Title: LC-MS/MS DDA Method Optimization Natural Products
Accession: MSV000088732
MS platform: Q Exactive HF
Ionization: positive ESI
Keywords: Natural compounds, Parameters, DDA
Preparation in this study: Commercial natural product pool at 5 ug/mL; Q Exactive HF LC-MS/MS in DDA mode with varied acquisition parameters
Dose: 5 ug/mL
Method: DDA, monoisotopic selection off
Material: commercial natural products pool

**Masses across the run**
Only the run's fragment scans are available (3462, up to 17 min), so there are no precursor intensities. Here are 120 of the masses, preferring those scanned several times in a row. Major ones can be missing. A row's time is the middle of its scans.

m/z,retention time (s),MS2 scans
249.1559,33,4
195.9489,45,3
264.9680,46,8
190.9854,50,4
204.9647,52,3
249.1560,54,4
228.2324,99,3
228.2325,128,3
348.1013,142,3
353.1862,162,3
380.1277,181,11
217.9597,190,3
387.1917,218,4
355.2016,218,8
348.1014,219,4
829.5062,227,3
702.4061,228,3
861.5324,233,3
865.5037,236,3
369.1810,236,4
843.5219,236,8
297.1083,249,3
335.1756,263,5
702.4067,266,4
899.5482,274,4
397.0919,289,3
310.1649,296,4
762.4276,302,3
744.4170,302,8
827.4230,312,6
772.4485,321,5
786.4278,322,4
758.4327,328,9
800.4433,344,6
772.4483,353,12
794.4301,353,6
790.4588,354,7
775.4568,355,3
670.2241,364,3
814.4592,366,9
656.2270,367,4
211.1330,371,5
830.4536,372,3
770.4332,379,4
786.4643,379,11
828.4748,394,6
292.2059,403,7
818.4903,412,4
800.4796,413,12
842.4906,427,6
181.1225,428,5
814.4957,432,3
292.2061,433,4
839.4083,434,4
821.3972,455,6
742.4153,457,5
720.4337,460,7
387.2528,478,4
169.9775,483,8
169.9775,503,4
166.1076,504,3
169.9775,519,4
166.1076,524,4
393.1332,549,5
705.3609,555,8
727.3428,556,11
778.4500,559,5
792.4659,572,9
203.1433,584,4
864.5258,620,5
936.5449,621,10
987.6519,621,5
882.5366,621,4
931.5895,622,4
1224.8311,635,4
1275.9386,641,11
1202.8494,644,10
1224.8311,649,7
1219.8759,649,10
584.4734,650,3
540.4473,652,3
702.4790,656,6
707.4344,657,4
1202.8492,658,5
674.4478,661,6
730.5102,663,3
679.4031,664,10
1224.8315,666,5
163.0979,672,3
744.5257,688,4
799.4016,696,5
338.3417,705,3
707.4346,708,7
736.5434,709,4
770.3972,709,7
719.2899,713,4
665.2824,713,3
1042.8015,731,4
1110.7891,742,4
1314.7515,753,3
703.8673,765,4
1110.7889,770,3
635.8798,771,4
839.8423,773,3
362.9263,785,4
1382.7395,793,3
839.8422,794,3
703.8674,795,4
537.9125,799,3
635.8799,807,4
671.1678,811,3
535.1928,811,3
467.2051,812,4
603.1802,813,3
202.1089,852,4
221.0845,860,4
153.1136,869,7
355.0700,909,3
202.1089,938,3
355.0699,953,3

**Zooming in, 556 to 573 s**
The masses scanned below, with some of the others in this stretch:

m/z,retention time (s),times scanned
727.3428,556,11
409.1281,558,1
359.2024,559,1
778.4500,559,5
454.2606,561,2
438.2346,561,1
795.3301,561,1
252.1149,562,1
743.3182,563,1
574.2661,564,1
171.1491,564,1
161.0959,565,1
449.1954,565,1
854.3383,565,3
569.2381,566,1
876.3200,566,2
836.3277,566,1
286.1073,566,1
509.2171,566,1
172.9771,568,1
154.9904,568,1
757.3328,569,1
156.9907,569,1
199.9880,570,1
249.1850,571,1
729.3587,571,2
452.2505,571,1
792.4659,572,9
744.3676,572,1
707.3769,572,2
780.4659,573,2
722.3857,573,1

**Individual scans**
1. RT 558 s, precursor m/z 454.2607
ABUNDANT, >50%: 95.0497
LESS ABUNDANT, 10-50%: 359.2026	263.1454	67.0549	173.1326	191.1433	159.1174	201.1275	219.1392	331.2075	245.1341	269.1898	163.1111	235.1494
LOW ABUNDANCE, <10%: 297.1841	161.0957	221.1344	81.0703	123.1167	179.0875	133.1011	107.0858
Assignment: Fragments with one fitting formula: 173.1326 C13H17+, 159.1174 C12H15+, 133.1011 C10H13+, 123.1167 C9H15+, 107.0858 C8H11+, 95.0497 C6H7O+, 81.0703 C6H9+. No confident formula. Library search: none.

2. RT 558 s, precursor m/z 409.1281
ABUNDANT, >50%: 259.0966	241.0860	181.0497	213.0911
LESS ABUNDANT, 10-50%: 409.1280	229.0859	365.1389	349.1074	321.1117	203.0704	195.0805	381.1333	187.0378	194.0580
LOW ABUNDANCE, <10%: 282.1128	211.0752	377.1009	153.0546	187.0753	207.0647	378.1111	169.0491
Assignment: The ion is C23H21O7+.
Annotated peaks:
- 153.0546: C8H9O3+
- 169.0491: C8H9O4+
- 181.0497: C9H9O4+
- 187.0753: C12H11O2+
- 194.0580: C10H10O4+•
- 195.0805: C14H11O+
- 203.0704: C12H11O3+
- 207.0647: C11H11O4+
- 211.0752: C14H11O2+
- 213.0911: C14H13O2+
- 229.0859: C14H13O3+
- 241.0860: C15H13O3+
- 259.0966: C15H15O4+
- 321.1117: C20H17O4+ loss of C3H4O3
- 349.1074: C21H17O5+ loss of C2H4O2
- 365.1389: C22H21O5+ loss of CO2
- 381.1333: C22H21O6+ loss of CO
- 409.1280: precursor

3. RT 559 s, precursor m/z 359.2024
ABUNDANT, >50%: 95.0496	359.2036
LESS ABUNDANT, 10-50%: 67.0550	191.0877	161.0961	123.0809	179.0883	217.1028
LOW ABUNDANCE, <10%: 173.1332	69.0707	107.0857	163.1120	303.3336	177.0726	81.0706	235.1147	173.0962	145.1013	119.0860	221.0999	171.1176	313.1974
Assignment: Fragments with one fitting formula: 173.1332 C13H17+, 171.1176 C13H15+, 163.1120 C11H15O+, 145.1013 C11H13+, 123.0809 C8H11O+, 119.0860 C9H11+, 107.0857 C8H11+, 95.0496 C6H7O+. No confident formula. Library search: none.

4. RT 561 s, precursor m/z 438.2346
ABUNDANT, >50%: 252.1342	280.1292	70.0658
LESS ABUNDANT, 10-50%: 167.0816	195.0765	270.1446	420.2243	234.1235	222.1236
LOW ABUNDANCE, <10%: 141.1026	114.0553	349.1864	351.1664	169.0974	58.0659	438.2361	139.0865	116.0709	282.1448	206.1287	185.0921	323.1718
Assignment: Ion C20H32N5O6+, likely [M+H]+ of C20H31N5O6; structure open.
Annotated peaks:
- 58.0659: C3H8N+
- 70.0658: C4H8N+
- 114.0553: C5H8NO2+
- 116.0709: C5H10NO2+
- 139.0865: C7H11N2O+
- 141.1026: C7H13N2O+
- 167.0816: C8H11N2O2+
- 169.0974: C8H13N2O2+
- 185.0921: C8H13N2O3+
- 195.0765: C9H11N2O3+
- 206.1287: C11H16N3O+
- 222.1236: C11H16N3O2+
- 234.1235: C12H16N3O2+
- 252.1342: C12H18N3O3+
- 270.1446: C12H20N3O4+
- 280.1292: C13H18N3O4+
- 282.1448: C13H20N3O4+
- 323.1718: C15H23N4O4+
- 351.1664: C16H23N4O5+ loss of C4H9NO
- 420.2243: C20H30N5O5+ loss of H2O
- 438.2361: precursor
Candidates for C20H31N5O6 [M+H]+, with the chance of each:
- 0.23 CC1NC(=O)C(C)N(C)C(=O)C2CCCN2C(=O)C(N)COC(=O)C2CCCN2C1=O
- 0.77 other

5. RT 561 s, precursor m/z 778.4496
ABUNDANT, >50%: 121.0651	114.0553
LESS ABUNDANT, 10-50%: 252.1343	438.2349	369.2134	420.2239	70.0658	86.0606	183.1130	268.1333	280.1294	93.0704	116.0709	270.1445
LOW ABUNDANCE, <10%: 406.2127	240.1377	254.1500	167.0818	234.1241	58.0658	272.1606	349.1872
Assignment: Fragments with one fitting formula: 167.0818 C8H11N2O2+, 121.0651 C8H9O+, 116.0709 C5H10NO2+, 114.0553 C5H8NO2+, 93.0704 C7H9+, 86.0606 C4H8NO+. No confident formula. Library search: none.

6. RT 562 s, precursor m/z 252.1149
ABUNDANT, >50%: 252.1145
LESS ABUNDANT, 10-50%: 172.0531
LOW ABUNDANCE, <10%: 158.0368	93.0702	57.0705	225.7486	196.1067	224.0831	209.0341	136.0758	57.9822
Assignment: Tentative composition C14H19ClNO+.
Annotated peaks:
- 57.0705: C4H9+
- 93.0702: C7H9+
- 136.0758: C8H10NO+
- 158.0368: C7H9ClNO+ loss of C7H10
- 172.0531: C8H11ClNO+ loss of C6H8
- 252.1145: precursor
Candidates, with the chance of each:
- 0.30 CC1=C(CCCl)C(=O)NC1=CC1C=CCCC1 as [M+H]+
- 0.06 CC1=C(CCCl)C(=O)NC1C(O)C1C=CCCC1 as [M+H-H2O]+
- 0.64 other

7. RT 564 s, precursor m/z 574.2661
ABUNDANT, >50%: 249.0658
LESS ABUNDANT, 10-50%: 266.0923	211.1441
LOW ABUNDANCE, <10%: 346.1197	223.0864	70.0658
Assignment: Tentative composition C31H36N5O6+.
Annotated peaks:
- 70.0658: C4H8N+
- 211.1441: C11H19N2O2+
- 223.0864: C14H11N2O+
- 249.0658: C15H9N2O2+
- 266.0923: C15H12N3O2+
- 346.1197: C20H16N3O3+

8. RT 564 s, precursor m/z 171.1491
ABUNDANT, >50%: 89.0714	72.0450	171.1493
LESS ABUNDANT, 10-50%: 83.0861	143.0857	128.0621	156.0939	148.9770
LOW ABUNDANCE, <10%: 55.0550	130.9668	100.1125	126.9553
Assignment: Ion C9H19N2O+, likely [M+H]+ of C9H18N2O; structure open.
Annotated peaks:
- 55.0550: C4H7+
- 72.0450: C3H6NO+ loss of C6H13N
- 83.0861: C6H11+ loss of C3H8N2O
- 89.0714: C3H9N2O+ loss of C6H10
- 100.1125: C6H14N+ loss of C3H5NO
- 171.1493: precursor
Candidates for C9H18N2O [M+H]+, with the chance of each:
- 0.31 3-Cyclohexyl-1,1-dimethylurea, CN(C)C(=O)NC1CCCCC1
- 0.69 other

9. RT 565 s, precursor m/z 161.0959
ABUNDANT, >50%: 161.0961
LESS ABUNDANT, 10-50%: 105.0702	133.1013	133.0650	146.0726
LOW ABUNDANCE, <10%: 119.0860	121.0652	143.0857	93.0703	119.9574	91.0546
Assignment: The ion is C11H13O+.
Annotated peaks:
- 91.0546: C7H7+ loss of C4H6O
- 93.0703: C7H9+ loss of C4H4O
- 105.0702: C8H9+ loss of C3H4O
- 119.0860: C9H11+ loss of C2H2O
- 121.0652: C8H9O+ loss of C3H4
- 133.0650: C9H9O+ loss of C2H4
- 133.1013: C10H13+ loss of CO
- 143.0857: C11H11+ loss of H2O
- 146.0726: C10H10O+•
- 161.0961: precursor
Candidates, with the chance of each:
- 0.04 2,8-dimethyl-3,4-dihydro-2H-chromen-4-ol, Cc1cccc2c1OC(C)CC2O as [M+H-H2O]+
- 0.03 2,6-dimethyl-2H-chromene, Cc1ccc2c(c1)C=CC(C)O2 as [M+H]+
- 0.03 2,7-dimethyl-2H-chromene, Cc1ccc2c(c1)OC(C)C=C2 as [M+H]+
- 0.03 Cc1ccc2c(c1)C(O)C(C)CO2 as [M+H-H2O]+ (in silico)
- 0.87 other

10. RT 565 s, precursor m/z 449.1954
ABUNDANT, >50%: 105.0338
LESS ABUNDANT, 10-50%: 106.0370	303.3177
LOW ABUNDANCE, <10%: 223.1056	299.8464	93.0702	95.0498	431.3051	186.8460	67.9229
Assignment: The ion is C27H29O6+. A better scan would help confirm this.
Annotated peaks:
- 93.0702: C7H9+
- 95.0498: C6H7O+
- 105.0338: C7H5O+

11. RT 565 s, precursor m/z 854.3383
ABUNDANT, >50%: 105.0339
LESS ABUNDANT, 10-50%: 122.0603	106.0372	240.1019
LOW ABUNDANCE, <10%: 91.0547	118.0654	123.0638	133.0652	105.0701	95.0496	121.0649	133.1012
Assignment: Paclitaxel, C47H51NO14, [M+H]+, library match (level 2). SMILES CC(=O)OC1C(=O)C2(C)C(O)CC3OCC3(OC(C)=O)C2C(OC(=O)c2ccccc2)C2(O)CC(OC(=O)C(O)C(NC(=O)c3ccccc3)c3ccccc3)C(C)=C1C2(C)C Alternative with the same formula: Taxol (CC(=O)OC1=C2C(C)C(OC(=O)C(O)C(NC(=O)c3ccccc3)c3ccccc3)CC(O)(C(OC(=O)c3ccccc3)C3C4(OC(C)=O)COC4CC(O)C3(C)C1=O)C2(C)C).
Annotated peaks:
- 91.0547: C7H7+
- 95.0496: C6H7O+
- 105.0339: C7H5O+
- 105.0701: C8H9+
- 118.0654: C8H8N+
- 121.0649: C8H9O+
- 122.0603: C7H8NO+
- 133.0652: C9H9O+
- 133.1012: C10H13+
- 240.1019: C15H14NO2+

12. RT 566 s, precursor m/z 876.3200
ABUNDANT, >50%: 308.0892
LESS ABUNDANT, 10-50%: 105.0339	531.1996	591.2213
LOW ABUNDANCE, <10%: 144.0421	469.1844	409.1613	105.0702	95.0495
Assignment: Appears at about the same time as scan 11, and together they fit one molecule, C47H51NO14, as [M+H]+ there and [M+Na]+ here. Tentatively Paclitaxel, CC(=O)OC1C(=O)C2(C)C(O)CC3OCC3(OC(C)=O)C2C(OC(=O)c2ccccc2)C2(O)CC(OC(=O)C(O)C(NC(=O)c3ccccc3)c3ccccc3)C(C)=C1C2(C)C (C47H51NO14, [M+Na]+).
Annotated peaks:
- 95.0495: C6H7O+
- 105.0339: C7H5O+
- 105.0702: C8H9+
- 144.0421: C7H7NNaO+
- 308.0892: C16H15NNaO4+
- 469.1844: C24H30NaO8+
- 531.1996: C29H32NaO8+
- 591.2213: C31H36NaO10+
Candidates for C47H51NO14 [M+Na]+, with the chance of each:
- 0.56 Paclitaxel, CC(=O)OC1C(=O)C2(C)C(O)CC3OCC3(OC(C)=O)C2C(OC(=O)c2ccccc2)C2(O)CC(OC(=O)C(O)C(NC(=O)c3ccccc3)c3ccccc3)C(C)=C1C2(C)C
- 0.05 CC(=O)OC1C(=O)C2(C)C(O)CC3OCC3(OC(=O)c3ccccc3)C2C(OC(C)=O)C2(O)CC(OC(=O)C(O)C(NC(=O)c3ccccc3)c3ccccc3)C(C)=C1C2(C)C
- 0.04 CC(=O)OC1C(=O)C2(C)C(O)CC(OC(C)=O)C3(CO3)C2C(OC(=O)c2ccccc2)C2(O)CC(OC(=O)C(O)C(NC(=O)c3ccccc3)c3ccccc3)C(C)=C1C2(C)C
- 0.35 other

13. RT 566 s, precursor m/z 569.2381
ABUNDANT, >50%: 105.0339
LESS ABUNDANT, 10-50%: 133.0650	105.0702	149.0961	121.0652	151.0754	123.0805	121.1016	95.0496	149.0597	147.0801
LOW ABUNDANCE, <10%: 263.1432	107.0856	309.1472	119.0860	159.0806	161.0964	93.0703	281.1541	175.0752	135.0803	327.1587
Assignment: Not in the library, but it fragments like Baccatin III (CC(=O)OC1=C2C(C)C(O)CC(O)(C(OC(=O)c3ccccc3)C3C4(OC(C)=O)COC4CC(O)C3(C)C1=O)C2(C)C) offset by -18.0106 = -H2O. 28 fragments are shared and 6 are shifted. Ion formula C31H37O10+. Most simply water lost: an anhydro form, or an in-source dehydration ion of the same compound, position undetermined. Treat the relationship as a lead only.
Annotated peaks:
- 93.0703: C7H9+
- 95.0496: C6H7O+
- 105.0339: C7H5O+
- 105.0702: C8H9+
- 107.0856: C8H11+
- 119.0860: C9H11+
- 121.0652: C8H9O+
- 121.1016: C9H13+
- 123.0805: C8H11O+
- 133.0650: C9H9O+
- 135.0803: C9H11O+
- 147.0801: C10H11O+
- 149.0597: C9H9O2+
- 149.0961: C10H13O+
- 151.0754: C9H11O2+
- 159.0806: C11H11O+
- 161.0964: C11H13O+
- 175.0752: C11H11O2+
- 263.1432: C19H19O+
- 281.1541: C19H21O2+
- 327.1587: C20H23O4+

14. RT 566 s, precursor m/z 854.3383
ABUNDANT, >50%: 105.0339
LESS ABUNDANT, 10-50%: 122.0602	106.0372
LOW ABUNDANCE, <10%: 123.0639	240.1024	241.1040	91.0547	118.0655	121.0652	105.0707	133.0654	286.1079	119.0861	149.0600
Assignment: Tentatively Paclitaxel, CC(=O)OC1C(=O)C2(C)C(O)CC3OCC3(OC(C)=O)C2C(OC(=O)c2ccccc2)C2(O)CC(OC(=O)C(O)C(NC(=O)c3ccccc3)c3ccccc3)C(C)=C1C2(C)C (C47H51NO14, [M+H]+). Class: Prenol lipids.
Annotated peaks:
- 91.0547: C7H7+
- 105.0339: C7H5O+
- 105.0707: C8H9+
- 118.0655: C8H8N+
- 119.0861: C9H11+
- 121.0652: C8H9O+
- 122.0602: C7H8NO+
- 133.0654: C9H9O+
- 149.0600: C9H9O2+
- 240.1024: C15H14NO2+
- 286.1079: C16H16NO4+
Candidates for C47H51NO14 [M+H]+, with the chance of each:
- 0.51 Paclitaxel, CC(=O)OC1C(=O)C2(C)C(O)CC3OCC3(OC(C)=O)C2C(OC(=O)c2ccccc2)C2(O)CC(OC(=O)C(O)C(NC(=O)c3ccccc3)c3ccccc3)C(C)=C1C2(C)C
- 0.05 CC(=O)OC1C(=O)C2(C)C(O)CC3OCC3(OC(=O)c3ccccc3)C2C(OC(C)=O)C2(O)CC(OC(=O)C(O)C(NC(=O)c3ccccc3)c3ccccc3)C(C)=C1C2(C)C
- 0.44 other

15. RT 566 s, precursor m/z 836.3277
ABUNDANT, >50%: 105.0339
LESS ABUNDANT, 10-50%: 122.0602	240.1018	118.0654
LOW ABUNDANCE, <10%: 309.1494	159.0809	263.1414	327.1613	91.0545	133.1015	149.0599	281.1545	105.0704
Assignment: Appears at about the same time as scan 11, and together they fit one molecule, C47H51NO14, as [M+H]+ there and [M+H-H2O]+ here. So this ion is probably C47H50NO13+.
Annotated peaks:
- 91.0545: C7H7+
- 105.0339: C7H5O+
- 105.0704: C8H9+
- 118.0654: C8H8N+
- 122.0602: C7H8NO+
- 133.1015: C10H13+
- 149.0599: C9H9O2+
- 159.0809: C11H11O+
- 240.1018: C15H14NO2+
- 281.1545: C19H21O2+
- 309.1494: C20H21O3+

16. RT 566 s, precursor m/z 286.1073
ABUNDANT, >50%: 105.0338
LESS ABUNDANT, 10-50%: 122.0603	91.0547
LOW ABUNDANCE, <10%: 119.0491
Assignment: Putatively N-Benzoyl-(2R,3S)-3-phenylisoserine (C16H15NO4, [M+H]+): O=C(NC(c1ccccc1)C(O)C(=O)O)c1ccccc1.
Annotated peaks:
- 91.0547: C7H7+ benzyl/tropylium
- 105.0338: C7H5O+ benzoyl
- 119.0491: C8H7O+
- 122.0603: C7H8NO+

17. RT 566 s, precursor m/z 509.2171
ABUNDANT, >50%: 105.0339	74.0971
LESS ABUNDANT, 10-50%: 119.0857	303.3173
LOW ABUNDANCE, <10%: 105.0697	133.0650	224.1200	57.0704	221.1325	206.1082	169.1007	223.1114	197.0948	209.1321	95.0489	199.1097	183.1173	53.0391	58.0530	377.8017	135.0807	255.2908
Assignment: The ion is C29H33O8+.
Annotated peaks:
- 53.0391: C4H5+
- 57.0704: C4H9+
- 95.0489: C6H7O+
- 105.0339: C7H5O+
- 105.0697: C8H9+
- 119.0857: C9H11+
- 133.0650: C9H9O+
- 135.0807: C9H11O+
- 169.1007: C13H13+
- 183.1173: C14H15+
- 209.1321: C16H17+
- 221.1325: C17H17+
- 223.1114: C16H15O+
Candidates, with the chance of each:
- 0.04 CC(=O)OC12COC1CC1CC13C(=O)C(O)C1=C(C)C(O)CC(O)(C(OC(=O)c4ccccc4)C23)C1(C)C as [M+H-H2O]+
- 0.04 10-Deacetylbaccatin III, CC(=O)OC12COC1CC(O)C1(C)C(=O)C(O)C3=C(C)C(O)CC(O)(C(OC(=O)c4ccccc4)C21)C3(C)C as [M+H-2H2O]+
- 0.03 CC(=O)OC12COC1CC(O)C1(C)C(=O)C(O)C3=C(C)C=CC(O)(C(OC(=O)c4ccccc4)C21)C3(C)C as [M+H-H2O]+
- 0.89 other

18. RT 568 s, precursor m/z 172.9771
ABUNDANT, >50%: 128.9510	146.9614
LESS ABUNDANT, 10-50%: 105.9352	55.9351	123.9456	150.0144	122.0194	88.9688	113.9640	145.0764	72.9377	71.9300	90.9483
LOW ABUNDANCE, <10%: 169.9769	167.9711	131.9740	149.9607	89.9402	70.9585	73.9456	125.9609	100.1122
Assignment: Reads as inorganic or metal-containing ion.

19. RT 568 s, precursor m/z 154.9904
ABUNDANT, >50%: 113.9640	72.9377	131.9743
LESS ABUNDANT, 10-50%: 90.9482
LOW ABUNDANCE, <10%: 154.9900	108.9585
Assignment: Reads as inorganic or metal-containing ion.

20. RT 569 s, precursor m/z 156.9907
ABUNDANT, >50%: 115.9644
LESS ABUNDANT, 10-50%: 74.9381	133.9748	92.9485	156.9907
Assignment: Reads as inorganic or metal-containing ion.

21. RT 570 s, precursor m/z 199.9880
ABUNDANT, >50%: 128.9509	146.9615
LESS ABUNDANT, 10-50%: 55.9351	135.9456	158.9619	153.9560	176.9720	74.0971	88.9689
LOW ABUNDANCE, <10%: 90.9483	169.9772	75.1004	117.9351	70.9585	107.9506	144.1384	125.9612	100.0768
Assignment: Reads as inorganic or metal-containing ion.

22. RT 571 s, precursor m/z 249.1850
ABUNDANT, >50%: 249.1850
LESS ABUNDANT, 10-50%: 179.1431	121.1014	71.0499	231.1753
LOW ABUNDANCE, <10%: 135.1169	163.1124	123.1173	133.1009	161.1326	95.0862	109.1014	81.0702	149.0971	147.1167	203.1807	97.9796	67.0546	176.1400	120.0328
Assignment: Ion C16H25O2+, likely [M+H]+ of C16H24O2; structure open.
Annotated peaks:
- 67.0546: C5H7+
- 71.0499: C4H7O+
- 81.0702: C6H9+
- 95.0862: C7H11+
- 109.1014: C8H13+
- 121.1014: C9H13+
- 123.1173: C9H15+
- 133.1009: C10H13+
- 135.1169: C10H15+
- 147.1167: C11H15+
- 149.0971: C10H13O+
- 161.1326: C12H17+ loss of C4H8O2
- 163.1124: C11H15O+ loss of C5H10O
- 179.1431: C12H19O+ loss of C4H6O
- 203.1807: C15H23+ loss of CH2O2
- 231.1753: C16H23O+ loss of H2O
- 249.1850: precursor

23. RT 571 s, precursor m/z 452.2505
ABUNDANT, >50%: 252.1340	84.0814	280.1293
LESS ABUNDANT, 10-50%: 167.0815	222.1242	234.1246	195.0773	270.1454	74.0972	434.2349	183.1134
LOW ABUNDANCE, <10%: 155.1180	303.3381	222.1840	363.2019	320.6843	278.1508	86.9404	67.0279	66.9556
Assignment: The ion is C21H34N5O6+.
Annotated peaks:
- 74.0972: C4H12N+
- 84.0814: C5H10N+
- 155.1180: C8H15N2O+
- 167.0815: C8H11N2O2+
- 183.1134: C9H15N2O2+
- 195.0773: C9H11N2O3+
- 222.1242: C11H16N3O2+
- 234.1246: C12H16N3O2+
- 252.1340: C12H18N3O3+
- 270.1454: C12H20N3O4+
- 278.1508: C14H20N3O3+
- 280.1293: C13H18N3O4+

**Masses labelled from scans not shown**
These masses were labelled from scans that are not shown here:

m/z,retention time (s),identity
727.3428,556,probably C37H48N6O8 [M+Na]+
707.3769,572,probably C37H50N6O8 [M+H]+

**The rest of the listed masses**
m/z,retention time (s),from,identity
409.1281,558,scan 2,C23H21O7+
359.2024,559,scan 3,unlabelled
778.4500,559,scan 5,unlabelled
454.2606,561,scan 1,unlabelled
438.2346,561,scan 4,probably C20H31N5O6 [M+H]+
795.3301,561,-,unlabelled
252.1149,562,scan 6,tentatively C14H19ClNO+
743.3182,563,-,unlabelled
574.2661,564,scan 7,tentatively C31H36N5O6+
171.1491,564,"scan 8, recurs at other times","probably C9H18N2O [M+H]+ (perhaps background, or a peak's tail)"
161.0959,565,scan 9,C11H13O+
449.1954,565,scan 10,probably C27H29O6+
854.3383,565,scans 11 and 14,"putatively Paclitaxel or an isomer, C47H51NO14 [M+H]+"
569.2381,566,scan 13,C31H37O10+
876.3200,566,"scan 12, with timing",probably [M+Na]+ of the molecule that gives 854.3383 (putatively Paclitaxel or an isomer)
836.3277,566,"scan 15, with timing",probably [M+H-H2O]+ of the molecule that gives 854.3383 (putatively Paclitaxel or an isomer)
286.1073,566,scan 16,"putatively N-Benzoyl-(2R,3S)-3-phenylisoserine, C16H15NO4 [M+H]+"
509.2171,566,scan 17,C29H33O8+
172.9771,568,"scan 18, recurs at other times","probably an inorganic or metal-containing ion (perhaps background, or a peak's tail)"
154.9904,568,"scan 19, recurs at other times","probably an inorganic or metal-containing ion (perhaps background, or a peak's tail)"
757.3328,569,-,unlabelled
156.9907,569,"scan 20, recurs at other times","probably an inorganic or metal-containing ion (perhaps background, or a peak's tail)"
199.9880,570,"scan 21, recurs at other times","probably an inorganic or metal-containing ion (perhaps background, or a peak's tail)"
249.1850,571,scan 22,probably C16H24O2 [M+H]+
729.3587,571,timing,probably [M+Na]+ of the molecule that gives 707.3769 (C37H50N6O8)
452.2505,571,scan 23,C21H34N5O6+
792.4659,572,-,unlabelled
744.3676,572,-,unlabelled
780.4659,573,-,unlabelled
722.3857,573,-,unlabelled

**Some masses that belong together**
- At 565 s, 3 masses probably come from one molecule, putatively Paclitaxel or an isomer (C47H51NO14): 854.3383 [M+H]+, 876.3200 [M+Na]+ and 836.3277 [M+H-H2O]+.
- At 572 s, 2 masses probably come from one molecule, C37H50N6O8: 707.3769 [M+H]+ and 729.3587 [M+Na]+.